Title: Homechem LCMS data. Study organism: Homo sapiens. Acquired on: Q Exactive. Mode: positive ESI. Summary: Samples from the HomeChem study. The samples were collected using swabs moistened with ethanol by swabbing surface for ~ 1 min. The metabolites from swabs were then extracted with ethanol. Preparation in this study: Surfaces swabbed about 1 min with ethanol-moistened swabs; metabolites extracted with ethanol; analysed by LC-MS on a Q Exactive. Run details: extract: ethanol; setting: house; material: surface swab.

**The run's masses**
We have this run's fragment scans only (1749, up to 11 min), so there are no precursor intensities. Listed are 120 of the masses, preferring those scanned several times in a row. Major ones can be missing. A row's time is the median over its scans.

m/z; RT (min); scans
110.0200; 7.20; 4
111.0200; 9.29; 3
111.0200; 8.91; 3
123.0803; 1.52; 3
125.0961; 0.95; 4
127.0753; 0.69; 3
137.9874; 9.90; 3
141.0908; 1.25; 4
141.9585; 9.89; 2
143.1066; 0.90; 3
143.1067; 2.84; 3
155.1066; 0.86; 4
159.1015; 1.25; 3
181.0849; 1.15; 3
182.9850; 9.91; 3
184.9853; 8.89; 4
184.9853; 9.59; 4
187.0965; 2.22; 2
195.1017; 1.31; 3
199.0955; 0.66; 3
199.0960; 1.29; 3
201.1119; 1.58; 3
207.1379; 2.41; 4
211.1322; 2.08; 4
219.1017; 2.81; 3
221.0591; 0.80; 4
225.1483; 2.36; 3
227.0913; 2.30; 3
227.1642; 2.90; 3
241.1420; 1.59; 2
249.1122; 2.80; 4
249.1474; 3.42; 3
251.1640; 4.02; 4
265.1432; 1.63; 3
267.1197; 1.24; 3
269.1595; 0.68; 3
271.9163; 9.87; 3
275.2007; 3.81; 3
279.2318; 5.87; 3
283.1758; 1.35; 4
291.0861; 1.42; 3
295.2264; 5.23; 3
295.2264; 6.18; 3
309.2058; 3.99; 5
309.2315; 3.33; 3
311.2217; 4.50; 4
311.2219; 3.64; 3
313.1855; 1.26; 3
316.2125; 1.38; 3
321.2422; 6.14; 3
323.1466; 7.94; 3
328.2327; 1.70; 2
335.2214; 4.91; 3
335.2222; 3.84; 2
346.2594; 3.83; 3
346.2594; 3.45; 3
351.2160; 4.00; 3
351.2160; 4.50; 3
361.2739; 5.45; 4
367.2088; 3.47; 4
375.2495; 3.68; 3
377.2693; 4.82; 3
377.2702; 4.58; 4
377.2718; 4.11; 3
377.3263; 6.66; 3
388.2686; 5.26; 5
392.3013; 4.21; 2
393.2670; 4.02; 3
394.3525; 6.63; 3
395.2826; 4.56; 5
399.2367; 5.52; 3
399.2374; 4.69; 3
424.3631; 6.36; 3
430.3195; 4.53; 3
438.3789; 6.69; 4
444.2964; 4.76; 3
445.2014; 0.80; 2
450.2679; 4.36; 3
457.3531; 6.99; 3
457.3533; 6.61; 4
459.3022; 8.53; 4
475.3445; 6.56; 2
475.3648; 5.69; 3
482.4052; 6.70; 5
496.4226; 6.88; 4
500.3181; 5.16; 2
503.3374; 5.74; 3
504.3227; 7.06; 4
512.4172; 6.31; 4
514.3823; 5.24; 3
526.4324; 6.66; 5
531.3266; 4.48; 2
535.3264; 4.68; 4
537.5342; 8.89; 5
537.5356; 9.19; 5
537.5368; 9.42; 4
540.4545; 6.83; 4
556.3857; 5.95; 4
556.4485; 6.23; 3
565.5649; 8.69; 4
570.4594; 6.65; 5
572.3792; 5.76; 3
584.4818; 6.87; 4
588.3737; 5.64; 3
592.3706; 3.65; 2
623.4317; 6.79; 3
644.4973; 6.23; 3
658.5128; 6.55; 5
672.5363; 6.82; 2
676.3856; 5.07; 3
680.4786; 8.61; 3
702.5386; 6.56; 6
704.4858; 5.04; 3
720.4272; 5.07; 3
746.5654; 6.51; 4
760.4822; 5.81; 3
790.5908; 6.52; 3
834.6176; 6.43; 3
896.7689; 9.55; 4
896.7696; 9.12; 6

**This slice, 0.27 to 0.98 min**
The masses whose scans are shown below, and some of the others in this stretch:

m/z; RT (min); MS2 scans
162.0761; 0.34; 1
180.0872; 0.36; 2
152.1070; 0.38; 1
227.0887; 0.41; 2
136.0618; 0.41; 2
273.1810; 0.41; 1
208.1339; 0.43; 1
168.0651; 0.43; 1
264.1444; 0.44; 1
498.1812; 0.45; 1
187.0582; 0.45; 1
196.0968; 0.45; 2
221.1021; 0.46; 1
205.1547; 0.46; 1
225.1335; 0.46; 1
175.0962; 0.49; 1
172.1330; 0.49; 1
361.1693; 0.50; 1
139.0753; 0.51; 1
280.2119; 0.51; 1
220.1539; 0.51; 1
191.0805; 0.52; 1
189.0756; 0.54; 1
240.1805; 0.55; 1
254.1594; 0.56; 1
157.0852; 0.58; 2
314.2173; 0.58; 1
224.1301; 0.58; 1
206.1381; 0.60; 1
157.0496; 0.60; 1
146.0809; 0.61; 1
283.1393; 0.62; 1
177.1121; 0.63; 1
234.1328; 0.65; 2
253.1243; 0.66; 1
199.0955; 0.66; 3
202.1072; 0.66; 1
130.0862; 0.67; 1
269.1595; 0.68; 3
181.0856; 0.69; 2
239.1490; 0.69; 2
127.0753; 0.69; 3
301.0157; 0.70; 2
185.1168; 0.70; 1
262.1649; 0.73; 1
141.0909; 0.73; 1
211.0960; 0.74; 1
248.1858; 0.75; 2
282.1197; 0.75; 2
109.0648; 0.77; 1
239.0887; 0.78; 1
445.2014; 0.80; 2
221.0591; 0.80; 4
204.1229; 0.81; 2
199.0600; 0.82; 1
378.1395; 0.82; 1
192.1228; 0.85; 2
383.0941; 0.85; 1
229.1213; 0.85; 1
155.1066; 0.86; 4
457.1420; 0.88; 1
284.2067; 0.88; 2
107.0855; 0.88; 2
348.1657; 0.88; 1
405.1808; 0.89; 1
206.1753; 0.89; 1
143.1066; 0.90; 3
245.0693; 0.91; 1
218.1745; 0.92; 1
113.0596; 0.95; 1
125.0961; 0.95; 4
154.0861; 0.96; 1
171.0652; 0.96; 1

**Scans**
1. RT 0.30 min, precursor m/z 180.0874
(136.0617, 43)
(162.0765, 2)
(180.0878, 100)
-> Ion formula probably C7H10N5O+. Estimated probability 0.61.
Ranked candidates for C7H9N5O [M+H]+: 0.29 2-(6-aminopurin-9-yl)ethanol, Nc1ncnc2c1ncn2CCO; 0.11 2-(6-imino-7H-purin-1-yl)ethanol, N=c1c2[nH]cnc2ncn1CCO; 0.60 something else
Annotated peaks: 136.0617 C5H6N5+ (C2H4O lost); 162.0765 C7H8N5+ (H2O lost); 180.0878 C7H10N5O+ precursor

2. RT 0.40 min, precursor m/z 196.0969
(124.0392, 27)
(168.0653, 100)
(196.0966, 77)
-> C10H14NO3+; most likely C10H14NO3 as [M]+. No structure assigned. Estimated probability 0.84.
Ranked candidates for C10H14NO3 [M]+: 0.17 CCOC(=O)c1ccc[n+](CCO)c1 (in silico); 0.04 CCOC(=O)c1cc[n+](CCO)cc1 (in silico); 0.79 something else
Annotated peaks: 124.0392 C6H6NO2+ (C4H8O lost); 168.0653 C8H10NO3+ (C2H4 lost); 196.0966 C10H14NO3+ precursor

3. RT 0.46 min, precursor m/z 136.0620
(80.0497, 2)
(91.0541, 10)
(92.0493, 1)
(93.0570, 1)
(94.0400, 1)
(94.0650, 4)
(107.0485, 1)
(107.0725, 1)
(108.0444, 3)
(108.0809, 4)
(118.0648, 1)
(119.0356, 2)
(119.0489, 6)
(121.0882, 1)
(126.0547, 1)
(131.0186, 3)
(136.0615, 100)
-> Composition C5H6N5+; not identified further.

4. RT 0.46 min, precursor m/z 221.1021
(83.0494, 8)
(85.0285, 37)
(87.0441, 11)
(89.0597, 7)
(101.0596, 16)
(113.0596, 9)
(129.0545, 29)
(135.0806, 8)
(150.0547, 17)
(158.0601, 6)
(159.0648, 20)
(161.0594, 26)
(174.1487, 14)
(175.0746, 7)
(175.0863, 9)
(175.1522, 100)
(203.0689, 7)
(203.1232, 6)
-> Ion formula probably C9H17O6+. This spectrum alone may not be enough to confirm it.

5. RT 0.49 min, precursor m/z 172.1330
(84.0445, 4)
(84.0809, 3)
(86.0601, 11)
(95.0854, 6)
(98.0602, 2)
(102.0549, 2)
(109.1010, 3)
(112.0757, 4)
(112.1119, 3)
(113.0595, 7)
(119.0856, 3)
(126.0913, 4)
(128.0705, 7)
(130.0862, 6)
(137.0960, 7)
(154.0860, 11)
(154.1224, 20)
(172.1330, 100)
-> C9H18NO2+; most likely C9H17NO2 as [M+H]+. No structure assigned. Estimated probability 0.85.
Ranked candidates for C9H17NO2 [M+H]+: 0.46 gabapentin, NCC1(CC(=O)O)CCCCC1; 0.04 4-iminononanoic acid, CCCCCC(=N)CCC(=O)O; 0.50 something else
Annotated peaks: 84.0445 C4H6NO+ (C5H12O lost); 84.0809 C5H10N+ (C4H8O2 lost); 86.0601 C4H8NO+ (C5H10O lost); 95.0854 C7H11+ (C2H7NO2 lost); 98.0602 C5H8NO+ (C4H10O lost); 102.0549 C4H8NO2+ (C5H10 lost); 109.1010 C8H13+ (CH5NO2 lost); 112.0757 C6H10NO+ (C3H8O lost); 112.1119 C7H14N+ (C2H4O2 lost); 113.0595 C6H9O2+ (C3H9N lost); 119.0856 C9H11+ (2 H2O + NH3 lost); 126.0913 C7H12NO+ (C2H6O lost); 128.0705 C6H10NO2+ (C3H8 lost); 130.0862 C6H12NO2+ (C3H6 lost); 137.0960 C9H13O+ (H2O + NH3 lost); 154.1224 C9H16NO+ (H2O lost); 172.1330 C9H18NO2+ precursor

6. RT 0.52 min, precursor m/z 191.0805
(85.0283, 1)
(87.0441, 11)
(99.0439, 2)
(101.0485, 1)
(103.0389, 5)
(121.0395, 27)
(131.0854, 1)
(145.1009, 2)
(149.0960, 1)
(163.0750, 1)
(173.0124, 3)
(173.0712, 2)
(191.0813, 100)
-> C10H11N2O2+; most likely C10H10N2O2 as [M+H]+. No structure assigned. Estimated probability 0.87.
Annotated peaks: 87.0441 C4H7O2+; 99.0439 C5H7O2+ (C5H4N2 lost); 121.0395 C6H5N2O+ (C4H6O lost); 173.0712 C10H9N2O+ (H2O lost); 191.0813 C10H11N2O2+ precursor

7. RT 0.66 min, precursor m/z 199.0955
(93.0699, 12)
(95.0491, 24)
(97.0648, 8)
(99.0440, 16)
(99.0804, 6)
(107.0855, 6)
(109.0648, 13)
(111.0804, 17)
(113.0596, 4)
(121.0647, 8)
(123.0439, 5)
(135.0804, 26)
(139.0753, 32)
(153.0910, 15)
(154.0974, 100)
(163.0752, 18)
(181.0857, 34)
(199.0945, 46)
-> C10H15O4+; most likely C10H14O4 as [M+H]+. No structure assigned. Estimated probability 0.85.
Annotated peaks: 93.0699 C7H9+; 95.0491 C6H7O+; 97.0648 C6H9O+; 99.0440 C5H7O2+; 99.0804 C6H11O+; 107.0855 C8H11+ (C2H4O4 lost); 109.0648 C7H9O+ (C3H6O3 lost); 111.0804 C7H11O+ (C3H4O3 lost); 113.0596 C6H9O2+ (C4H6O2 lost); 121.0647 C8H9O+ (C2H6O3 lost); 123.0439 C7H7O2+ (C3H8O2 lost); 135.0804 C9H11O+ (CH2O2 + H2O lost); 139.0753 C8H11O2+ (C2H4O2 lost); 153.0910 C9H13O2+ (CH2O2 lost); 163.0752 C10H11O2+ (2 H2O lost); 181.0857 C10H13O3+ (H2O lost); 199.0945 C10H15O4+ precursor

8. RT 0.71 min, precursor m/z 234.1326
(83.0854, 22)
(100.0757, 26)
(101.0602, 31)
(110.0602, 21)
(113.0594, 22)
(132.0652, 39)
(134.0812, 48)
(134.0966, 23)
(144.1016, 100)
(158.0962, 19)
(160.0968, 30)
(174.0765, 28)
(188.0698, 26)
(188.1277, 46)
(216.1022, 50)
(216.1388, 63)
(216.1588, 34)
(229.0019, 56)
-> Ion formula probably C10H20NO5+. A better scan would help confirm this. Estimated probability 0.82.
Annotated peaks: 83.0854 C6H11+; 100.0757 C5H10NO+; 101.0602 C5H9O2+; 110.0602 C6H8NO+; 113.0594 C6H9O2+; 132.0652 C5H10NO3+; 134.0812 C5H12NO3+; 134.0966 C9H12N+; 144.1016 C7H14NO2+ (C3H6O3 lost); 160.0968 C7H14NO3+ (C3H6O2 lost); 174.0765 C7H12NO4+ (C3H8O lost); 188.1277 C9H18NO3+ (CH2O2 lost)

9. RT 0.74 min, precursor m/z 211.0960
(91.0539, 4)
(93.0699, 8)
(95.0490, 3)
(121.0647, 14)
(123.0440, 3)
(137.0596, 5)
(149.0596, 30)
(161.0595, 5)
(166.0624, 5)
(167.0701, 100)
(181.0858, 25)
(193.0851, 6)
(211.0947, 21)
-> Ion formula probably C11H15O4+. A better scan would help confirm this. Estimated probability 0.86.
Annotated peaks: 93.0699 C7H9+; 121.0647 C8H9O+ (C3H6O3 lost); 137.0596 C8H9O2+ (C3H6O2 lost); 149.0596 C9H9O2+ (C2H6O2 lost); 161.0595 C10H9O2+; 167.0701 C9H11O3+ (C2H4O lost); 181.0858 C10H13O3+ (CH2O lost); 193.0851 C11H13O3+ (H2O lost); 211.0947 C11H15O4+ precursor

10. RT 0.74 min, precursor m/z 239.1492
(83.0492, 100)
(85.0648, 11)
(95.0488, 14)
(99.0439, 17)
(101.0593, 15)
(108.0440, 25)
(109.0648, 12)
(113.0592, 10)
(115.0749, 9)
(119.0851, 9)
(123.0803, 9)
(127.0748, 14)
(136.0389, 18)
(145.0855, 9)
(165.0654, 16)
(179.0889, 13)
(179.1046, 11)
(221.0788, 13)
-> [M+H]+ of C10H22O6, probably pentaethylene glycol, OCCOCCOCCOCCOCCO. A better scan would help confirm this. Estimated probability 0.71.
Ranked candidates for C10H22O6 [M+H]+: 0.71 pentaethylene glycol, OCCOCCOCCOCCOCCO; 0.29 something else
Annotated peaks: 83.0492 C5H7O+; 85.0648 C5H9O+; 95.0488 C6H7O+; 99.0439 C5H7O2+; 101.0593 C5H9O2+; 109.0648 C7H9O+; 113.0592 C6H9O2+; 115.0749 C6H11O2+; 119.0851 C9H11+; 123.0803 C8H11O+; 127.0748 C7H11O2+; 145.0855 C7H13O3+

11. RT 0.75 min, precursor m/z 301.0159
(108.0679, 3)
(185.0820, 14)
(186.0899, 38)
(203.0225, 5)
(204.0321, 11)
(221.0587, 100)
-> Mass differences fit SO3 to 221.0587. Tentative formulas, best first: C10H10ClN4O3S+, score 0.34.

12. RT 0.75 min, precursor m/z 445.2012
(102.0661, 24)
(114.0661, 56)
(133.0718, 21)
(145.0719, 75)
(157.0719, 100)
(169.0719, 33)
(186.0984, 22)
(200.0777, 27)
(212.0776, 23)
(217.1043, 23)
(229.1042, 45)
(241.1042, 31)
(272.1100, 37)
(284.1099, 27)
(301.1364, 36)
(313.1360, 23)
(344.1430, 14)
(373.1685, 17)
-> Unknown.

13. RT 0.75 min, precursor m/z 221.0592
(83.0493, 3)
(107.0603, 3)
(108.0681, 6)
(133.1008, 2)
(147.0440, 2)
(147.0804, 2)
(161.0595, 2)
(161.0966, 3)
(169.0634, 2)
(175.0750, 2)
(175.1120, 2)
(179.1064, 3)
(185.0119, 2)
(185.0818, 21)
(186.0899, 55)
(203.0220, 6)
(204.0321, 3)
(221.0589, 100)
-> C10H10ClN4+; most likely C10H9ClN4 as [M+H]+. No structure assigned. A better scan would help confirm this. Estimated probability 0.84.
Annotated peaks: 107.0603 C6H7N2+; 108.0681 C6H8N2+•; 185.0818 C10H9N4+ (HCl lost); 186.0899 C10H10N4+•; 204.0321 C10H7ClN3+ (NH3 lost); 221.0589 C10H10ClN4+ precursor

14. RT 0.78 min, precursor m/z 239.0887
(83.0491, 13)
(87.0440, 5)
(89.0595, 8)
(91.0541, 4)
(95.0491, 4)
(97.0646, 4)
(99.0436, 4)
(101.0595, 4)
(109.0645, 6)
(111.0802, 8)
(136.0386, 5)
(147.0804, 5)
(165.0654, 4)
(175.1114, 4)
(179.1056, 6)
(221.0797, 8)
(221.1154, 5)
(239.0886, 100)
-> C10H16NaO5+; most likely C10H16O5 as [M+Na]+. No structure assigned. A better scan would help confirm this. Estimated probability 0.86.
Annotated peaks: 83.0491 C5H7O+; 87.0440 C4H7O2+; 89.0595 C4H9O2+; 91.0541 C7H7+; 95.0491 C6H7O+; 97.0646 C6H9O+; 99.0436 C5H7O2+; 101.0595 C5H9O2+; 109.0645 C7H9O+; 111.0802 C7H11O+; 147.0804 C10H11O+; 239.0886 C10H16NaO5+ precursor

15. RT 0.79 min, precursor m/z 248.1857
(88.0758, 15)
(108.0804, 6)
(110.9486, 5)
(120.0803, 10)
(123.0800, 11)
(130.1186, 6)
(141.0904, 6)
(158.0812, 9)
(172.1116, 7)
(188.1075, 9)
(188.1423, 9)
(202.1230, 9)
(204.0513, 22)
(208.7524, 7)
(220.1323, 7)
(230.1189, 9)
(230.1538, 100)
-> Ion formula probably C12H26NO4+. A better scan would help confirm this.

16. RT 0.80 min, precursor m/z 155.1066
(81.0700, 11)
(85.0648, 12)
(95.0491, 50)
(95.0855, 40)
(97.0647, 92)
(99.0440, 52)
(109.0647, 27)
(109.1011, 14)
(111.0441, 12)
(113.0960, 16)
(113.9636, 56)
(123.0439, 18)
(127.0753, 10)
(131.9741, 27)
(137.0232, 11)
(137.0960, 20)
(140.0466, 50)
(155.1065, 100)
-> C9H15O2+; most likely C9H14O2 as [M+H]+. No structure assigned. Estimated probability 0.85.
Annotated peaks: 81.0700 C6H9+ (C3H6O2 lost); 85.0648 C5H9O+ (C4H6O lost); 95.0491 C6H7O+ (C3H8O lost); 95.0855 C7H11+ (C2H4O2 lost); 97.0647 C6H9O+ (C3H6O lost); 99.0440 C5H7O2+ (C4H8 lost); 109.0647 C7H9O+ (C2H6O lost); 109.1011 C8H13+ (CH2O2 lost); 111.0441 C6H7O2+ (C3H8 lost); 113.0960 C7H13O+ (C2H2O lost); 127.0753 C7H11O2+ (C2H4 lost); 137.0960 C9H13O+ (H2O lost); 155.1065 C9H15O2+ precursor

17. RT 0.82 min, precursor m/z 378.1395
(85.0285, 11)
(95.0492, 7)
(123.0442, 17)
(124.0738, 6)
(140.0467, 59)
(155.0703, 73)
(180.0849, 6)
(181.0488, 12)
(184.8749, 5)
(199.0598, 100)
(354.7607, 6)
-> Glucosyringic acid, COc1cc(C(=O)O)cc(OC)c1OC1OC(CO)C(O)C(O)C1O or a close isomer (C15H20O10, [M+NH4]+). Estimated probability 0.93. Class: Tannins.
Ranked candidates for C15H20O10 [M+NH4]+: 0.40 Glucosyringic acid, COc1cc(C(=O)O)cc(OC)c1OC1OC(CO)C(O)C(O)C1O; 0.12 Benzoic acid + 1O, 2MeO, O-Hex, COc1cc(C(=O)OC2OC(CO)C(O)C(O)C2O)cc(OC)c1O; 0.48 something else
Annotated peaks: 85.0285 C4H5O2+; 95.0492 C6H7O+; 123.0442 C7H7O2+; 140.0467 C7H8O3+•; 155.0703 C8H11O3+; 181.0488 C9H9O4+; 199.0598 C9H11O5+

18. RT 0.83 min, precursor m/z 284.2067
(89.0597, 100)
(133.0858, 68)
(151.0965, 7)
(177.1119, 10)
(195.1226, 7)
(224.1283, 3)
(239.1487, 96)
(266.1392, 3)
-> [M+NH4]+ of C12H26O6; best candidate, uncertain: 3,6,9,12,15-Pentaoxaheptadecan-1-ol, CCOCCOCCOCCOCCOCCO. Estimated probability 0.55. Class: Organooxygen compounds.
Ranked candidates for C12H26O6 [M+NH4]+: 0.55 3,6,9,12,15-Pentaoxaheptadecan-1-ol, CCOCCOCCOCCOCCOCCO; 0.45 something else
Annotated peaks: 89.0597 C4H9O2+; 133.0858 C6H13O3+; 151.0965 C6H15O4+; 195.1226 C8H19O5+ (C4H11NO lost); 239.1487 C10H23O6+ (C2H7N lost)

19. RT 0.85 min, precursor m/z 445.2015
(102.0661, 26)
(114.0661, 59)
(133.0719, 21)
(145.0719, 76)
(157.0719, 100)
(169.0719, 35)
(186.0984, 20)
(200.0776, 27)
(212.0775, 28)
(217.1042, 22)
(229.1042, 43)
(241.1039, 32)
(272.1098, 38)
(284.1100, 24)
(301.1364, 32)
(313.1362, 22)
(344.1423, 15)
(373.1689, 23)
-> No confident match or formula.

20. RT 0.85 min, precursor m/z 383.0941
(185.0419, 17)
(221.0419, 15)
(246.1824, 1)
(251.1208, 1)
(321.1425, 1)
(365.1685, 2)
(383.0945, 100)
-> Comes out with scan 17, and the two masses fit one molecule, C15H20O10, as [M+NH4]+ there and [M+Na]+ here. The ion is then C15H20NaO10+.
Ranked candidates for C15H20O10 [M+Na]+: 0.09 Glucosyringic acid, COc1cc(C(=O)O)cc(OC)c1OC1OC(CO)C(O)C(O)C1O; 0.08 Benzoic acid + 1O, 2MeO, O-Hex, COc1cc(C(=O)OC2OC(CO)C(O)C(O)C2O)cc(OC)c1O; 0.04 COc1cc(C(=O)OC2OC(CO)C(O)C(O)C2O)cc(O)c1OC; 0.79 something else
Annotated peaks: 185.0419 C6H10NaO5+; 221.0419 C9H10NaO5+; 383.0945 C15H20NaO10+ precursor

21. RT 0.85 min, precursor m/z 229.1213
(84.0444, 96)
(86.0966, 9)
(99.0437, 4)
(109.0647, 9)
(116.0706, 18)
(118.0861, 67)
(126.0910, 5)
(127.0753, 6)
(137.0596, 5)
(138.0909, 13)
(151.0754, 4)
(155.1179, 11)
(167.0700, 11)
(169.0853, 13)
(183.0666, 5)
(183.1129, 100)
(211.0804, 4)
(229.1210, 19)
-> Fragments with one fitting formula: 86.0966 C5H12N+.

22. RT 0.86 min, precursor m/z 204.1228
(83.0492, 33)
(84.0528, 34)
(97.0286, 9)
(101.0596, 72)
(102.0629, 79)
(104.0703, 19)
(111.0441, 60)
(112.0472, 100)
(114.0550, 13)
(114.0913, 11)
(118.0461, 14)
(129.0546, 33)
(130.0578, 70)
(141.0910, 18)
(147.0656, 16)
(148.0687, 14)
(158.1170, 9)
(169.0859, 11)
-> Ion formula probably C9H18NO4+.

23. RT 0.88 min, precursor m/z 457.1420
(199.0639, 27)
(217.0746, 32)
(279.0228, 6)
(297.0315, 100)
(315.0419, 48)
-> Tentative formulas, best first: C23H25N2O6S+, score 0.24.

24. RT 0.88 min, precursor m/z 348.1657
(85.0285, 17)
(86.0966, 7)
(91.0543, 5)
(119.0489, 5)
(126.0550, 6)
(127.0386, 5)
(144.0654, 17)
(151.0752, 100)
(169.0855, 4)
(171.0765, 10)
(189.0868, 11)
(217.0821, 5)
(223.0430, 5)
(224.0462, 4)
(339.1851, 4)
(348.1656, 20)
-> Tentatively COc1cc(CCO)ccc1OC1OC(CO)C(O)C(O)C1O or a related isomer (C15H22O8, [M+NH4]+). Estimated probability 0.58.
Annotated peaks: 85.0285 C4H5O2+; 91.0543 C7H7+; 119.0489 C8H7O+; 127.0386 C6H7O3+; 151.0752 C9H11O2+; 169.0855 C9H13O3+; 348.1656 C15H26NO8+ precursor

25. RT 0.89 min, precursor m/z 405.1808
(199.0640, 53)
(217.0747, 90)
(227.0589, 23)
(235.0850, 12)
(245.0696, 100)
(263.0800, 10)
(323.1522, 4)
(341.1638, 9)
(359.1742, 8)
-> Tentative formulas, best first: C16H29N4O6S+, score 0.09.

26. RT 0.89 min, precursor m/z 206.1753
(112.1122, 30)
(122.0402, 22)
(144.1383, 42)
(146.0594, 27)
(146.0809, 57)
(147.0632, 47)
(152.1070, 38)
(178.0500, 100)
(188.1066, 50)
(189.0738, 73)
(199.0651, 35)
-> Ion formula probably C10H24NO3+. A better scan would help confirm this.

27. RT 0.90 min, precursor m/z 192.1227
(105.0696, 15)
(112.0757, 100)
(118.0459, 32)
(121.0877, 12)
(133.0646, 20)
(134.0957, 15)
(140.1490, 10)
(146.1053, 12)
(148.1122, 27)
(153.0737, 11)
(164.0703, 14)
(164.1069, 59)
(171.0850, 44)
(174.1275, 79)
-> Composition C8H18NO4+; not identified further. A better scan would help confirm this.

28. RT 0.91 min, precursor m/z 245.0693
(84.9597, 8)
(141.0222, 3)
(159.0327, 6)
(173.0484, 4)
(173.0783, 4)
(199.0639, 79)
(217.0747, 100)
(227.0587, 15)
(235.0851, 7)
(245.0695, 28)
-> Likely metal adduct ion. Estimated probability 0.85.

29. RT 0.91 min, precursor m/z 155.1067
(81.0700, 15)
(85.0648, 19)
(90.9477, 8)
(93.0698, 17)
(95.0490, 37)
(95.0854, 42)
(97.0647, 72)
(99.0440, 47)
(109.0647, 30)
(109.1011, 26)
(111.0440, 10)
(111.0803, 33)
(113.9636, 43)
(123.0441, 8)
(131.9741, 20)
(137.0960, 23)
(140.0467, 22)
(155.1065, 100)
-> C9H15O2+; most likely C9H14O2 as [M+H]+. No structure assigned. Estimated probability 0.85.
Annotated peaks: 81.0700 C6H9+ (C3H6O2 lost); 85.0648 C5H9O+ (C4H6O lost); 93.0698 C7H9+ (C2H6O2 lost); 95.0490 C6H7O+ (C3H8O lost); 95.0854 C7H11+ (C2H4O2 lost); 97.0647 C6H9O+ (C3H6O lost); 99.0440 C5H7O2+ (C4H8 lost); 109.0647 C7H9O+ (C2H6O lost); 109.1011 C8H13+ (CH2O2 lost); 111.0440 C6H7O2+ (C3H8 lost); 111.0803 C7H11O+ (C2H4O lost); 137.0960 C9H13O+ (H2O lost); 155.1065 C9H15O2+ precursor

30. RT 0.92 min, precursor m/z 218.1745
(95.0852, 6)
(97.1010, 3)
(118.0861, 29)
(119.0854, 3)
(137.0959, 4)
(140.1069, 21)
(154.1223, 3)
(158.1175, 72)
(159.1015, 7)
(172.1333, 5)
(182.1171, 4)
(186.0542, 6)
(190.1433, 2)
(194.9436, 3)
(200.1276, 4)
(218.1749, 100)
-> Composition C11H24NO3+; not identified further. Estimated probability 0.93.
Annotated peaks: 95.0852 C7H11+; 97.1010 C7H13+; 118.0861 C5H12NO2+; 119.0854 C9H11+; 137.0959 C9H13O+; 140.1069 C8H14NO+; 158.1175 C8H16NO2+ (C3H8O lost); 159.1015 C8H15O3+ (C3H9N lost); 172.1333 C9H18NO2+ (C2H6O lost); 218.1749 C11H24NO3+ precursor

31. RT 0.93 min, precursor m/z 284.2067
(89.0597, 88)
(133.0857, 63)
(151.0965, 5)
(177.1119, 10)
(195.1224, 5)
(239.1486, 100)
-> [M+NH4]+ of C12H26O6; best candidate, uncertain: 3,6,9,12,15-Pentaoxaheptadecan-1-ol, CCOCCOCCOCCOCCOCCO. Estimated probability 0.55. Class: Organooxygen compounds.
Ranked candidates for C12H26O6 [M+NH4]+: 0.55 3,6,9,12,15-Pentaoxaheptadecan-1-ol, CCOCCOCCOCCOCCOCCO; 0.45 something else
Annotated peaks: 89.0597 C4H9O2+; 133.0857 C6H13O3+; 151.0965 C6H15O4+; 195.1224 C8H19O5+ (C4H11NO lost); 239.1486 C10H23O6+ (C2H7N lost)

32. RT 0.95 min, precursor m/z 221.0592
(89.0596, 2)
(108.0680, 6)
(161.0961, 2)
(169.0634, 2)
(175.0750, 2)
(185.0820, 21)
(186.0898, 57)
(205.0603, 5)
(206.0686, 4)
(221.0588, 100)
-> C10H10ClN4+; most likely C10H9ClN4 as [M+H]+. No structure assigned. A better scan would help confirm this. Estimated probability 0.89.
Ranked candidates for C10H9ClN4 [M+H]+: 0.26 4-N-(6-chloropyridazin-3-yl)benzene-1,4-diamine, Nc1ccc(Nc2ccc(Cl)nn2)cc1; 0.04 4-N-(5-chloropyrimidin-2-yl)benzene-1,4-diamine, Nc1ccc(Nc2ncc(Cl)cn2)cc1; 0.03 Nc1ccc(Nc2nccc(Cl)n2)cc1 (in silico); 0.67 something else
Annotated peaks: 108.0680 C6H8N2+•; 185.0820 C10H9N4+ (HCl lost); 186.0898 C10H10N4+•; 221.0588 C10H10ClN4+ precursor

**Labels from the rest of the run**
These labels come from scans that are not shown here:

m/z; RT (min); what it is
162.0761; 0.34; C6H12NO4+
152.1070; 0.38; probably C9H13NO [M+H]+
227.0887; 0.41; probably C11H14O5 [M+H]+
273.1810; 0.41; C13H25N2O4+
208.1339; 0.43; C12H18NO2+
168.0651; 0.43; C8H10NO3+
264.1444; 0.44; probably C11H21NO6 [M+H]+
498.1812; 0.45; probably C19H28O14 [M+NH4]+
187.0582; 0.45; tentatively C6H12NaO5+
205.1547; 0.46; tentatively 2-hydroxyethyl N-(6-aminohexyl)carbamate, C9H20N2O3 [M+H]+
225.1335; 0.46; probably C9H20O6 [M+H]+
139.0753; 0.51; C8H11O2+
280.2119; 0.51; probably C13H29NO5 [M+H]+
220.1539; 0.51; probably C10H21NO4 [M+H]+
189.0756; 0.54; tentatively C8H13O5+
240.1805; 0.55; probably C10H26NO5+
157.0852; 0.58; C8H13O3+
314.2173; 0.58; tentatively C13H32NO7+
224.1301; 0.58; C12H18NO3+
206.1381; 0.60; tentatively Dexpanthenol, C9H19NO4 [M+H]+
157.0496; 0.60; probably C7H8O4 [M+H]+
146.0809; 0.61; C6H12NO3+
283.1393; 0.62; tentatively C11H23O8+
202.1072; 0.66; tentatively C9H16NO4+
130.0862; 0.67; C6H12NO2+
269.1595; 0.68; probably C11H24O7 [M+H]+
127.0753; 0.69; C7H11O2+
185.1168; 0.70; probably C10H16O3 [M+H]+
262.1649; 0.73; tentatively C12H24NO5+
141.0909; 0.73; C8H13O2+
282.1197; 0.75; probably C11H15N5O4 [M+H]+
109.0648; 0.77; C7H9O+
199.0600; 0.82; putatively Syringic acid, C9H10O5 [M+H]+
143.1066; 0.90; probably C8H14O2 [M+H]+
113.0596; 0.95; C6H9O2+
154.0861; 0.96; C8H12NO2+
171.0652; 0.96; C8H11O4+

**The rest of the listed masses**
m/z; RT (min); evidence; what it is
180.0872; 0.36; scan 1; tentatively C7H10N5O+
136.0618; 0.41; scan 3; probably C5H6N5+
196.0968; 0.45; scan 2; probably C10H14NO3 [M]+
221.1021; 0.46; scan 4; tentatively C9H17O6+
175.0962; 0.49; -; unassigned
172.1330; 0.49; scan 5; probably C9H17NO2 [M+H]+
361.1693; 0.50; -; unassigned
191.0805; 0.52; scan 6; probably C10H10N2O2 [M+H]+
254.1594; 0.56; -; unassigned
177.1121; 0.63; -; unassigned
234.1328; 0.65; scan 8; tentatively C10H20NO5+
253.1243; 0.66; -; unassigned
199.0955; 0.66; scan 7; probably C10H14O4 [M+H]+
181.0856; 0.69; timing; probably [M+H-H2O]+ of the molecule that gives 199.0955 (C10H14O4)
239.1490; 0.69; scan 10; likely pentaethylene glycol, C10H22O6 [M+H]+, usually a lab contaminant
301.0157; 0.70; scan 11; unassigned
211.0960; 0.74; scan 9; tentatively C11H15O4+
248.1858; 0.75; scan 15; tentatively C12H26NO4+
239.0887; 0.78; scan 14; probably C10H16O5 [M+Na]+
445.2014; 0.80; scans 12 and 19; unassigned
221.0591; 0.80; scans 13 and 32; probably C10H9ClN4 [M+H]+
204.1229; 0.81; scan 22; tentatively C9H18NO4+
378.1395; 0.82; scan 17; Glucosyringic acid or an isomer, C15H20O10 [M+NH4]+
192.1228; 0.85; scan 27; probably C8H18NO4+
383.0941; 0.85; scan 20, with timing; probably [M+Na]+ of the molecule that gives 378.1395 (Glucosyringic acid or an isomer)
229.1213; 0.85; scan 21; unassigned
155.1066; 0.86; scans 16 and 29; probably C9H14O2 [M+H]+
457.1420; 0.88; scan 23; unassigned
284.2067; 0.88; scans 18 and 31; tentatively 3,6,9,12,15-Pentaoxaheptadecan-1-ol, C12H26O6 [M+NH4]+, usually a lab contaminant
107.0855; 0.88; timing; probably [M+H-2H2O]+ of the molecule that gives 143.1066 (C8H14O2)
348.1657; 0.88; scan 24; tentatively COc1cc(CCO)ccc1OC1OC(CO)C(O)C(O)C1O or an isomer, C15H22O8 [M+NH4]+
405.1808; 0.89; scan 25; unassigned
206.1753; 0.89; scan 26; tentatively C10H24NO3+
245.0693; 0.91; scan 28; probably a metal adduct ion
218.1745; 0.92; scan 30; C11H24NO3+
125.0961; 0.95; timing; probably [M+H-H2O]+ of the molecule that gives 143.1066 (C8H14O2)

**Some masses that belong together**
- At 0.66 min, 2 masses probably come from one molecule, C10H14O4: 199.0955 [M+H]+ and 181.0856 [M+H-H2O]+.
- At 0.82 min, 2 masses probably come from one molecule, Glucosyringic acid or an isomer (C15H20O10): 378.1395 [M+NH4]+ and 383.0941 [M+Na]+.
- At 0.90 min, 3 masses probably come from one molecule, C8H14O2: 143.1066 [M+H]+, 125.0961 [M+H-H2O]+ and 107.0855 [M+H-2H2O]+.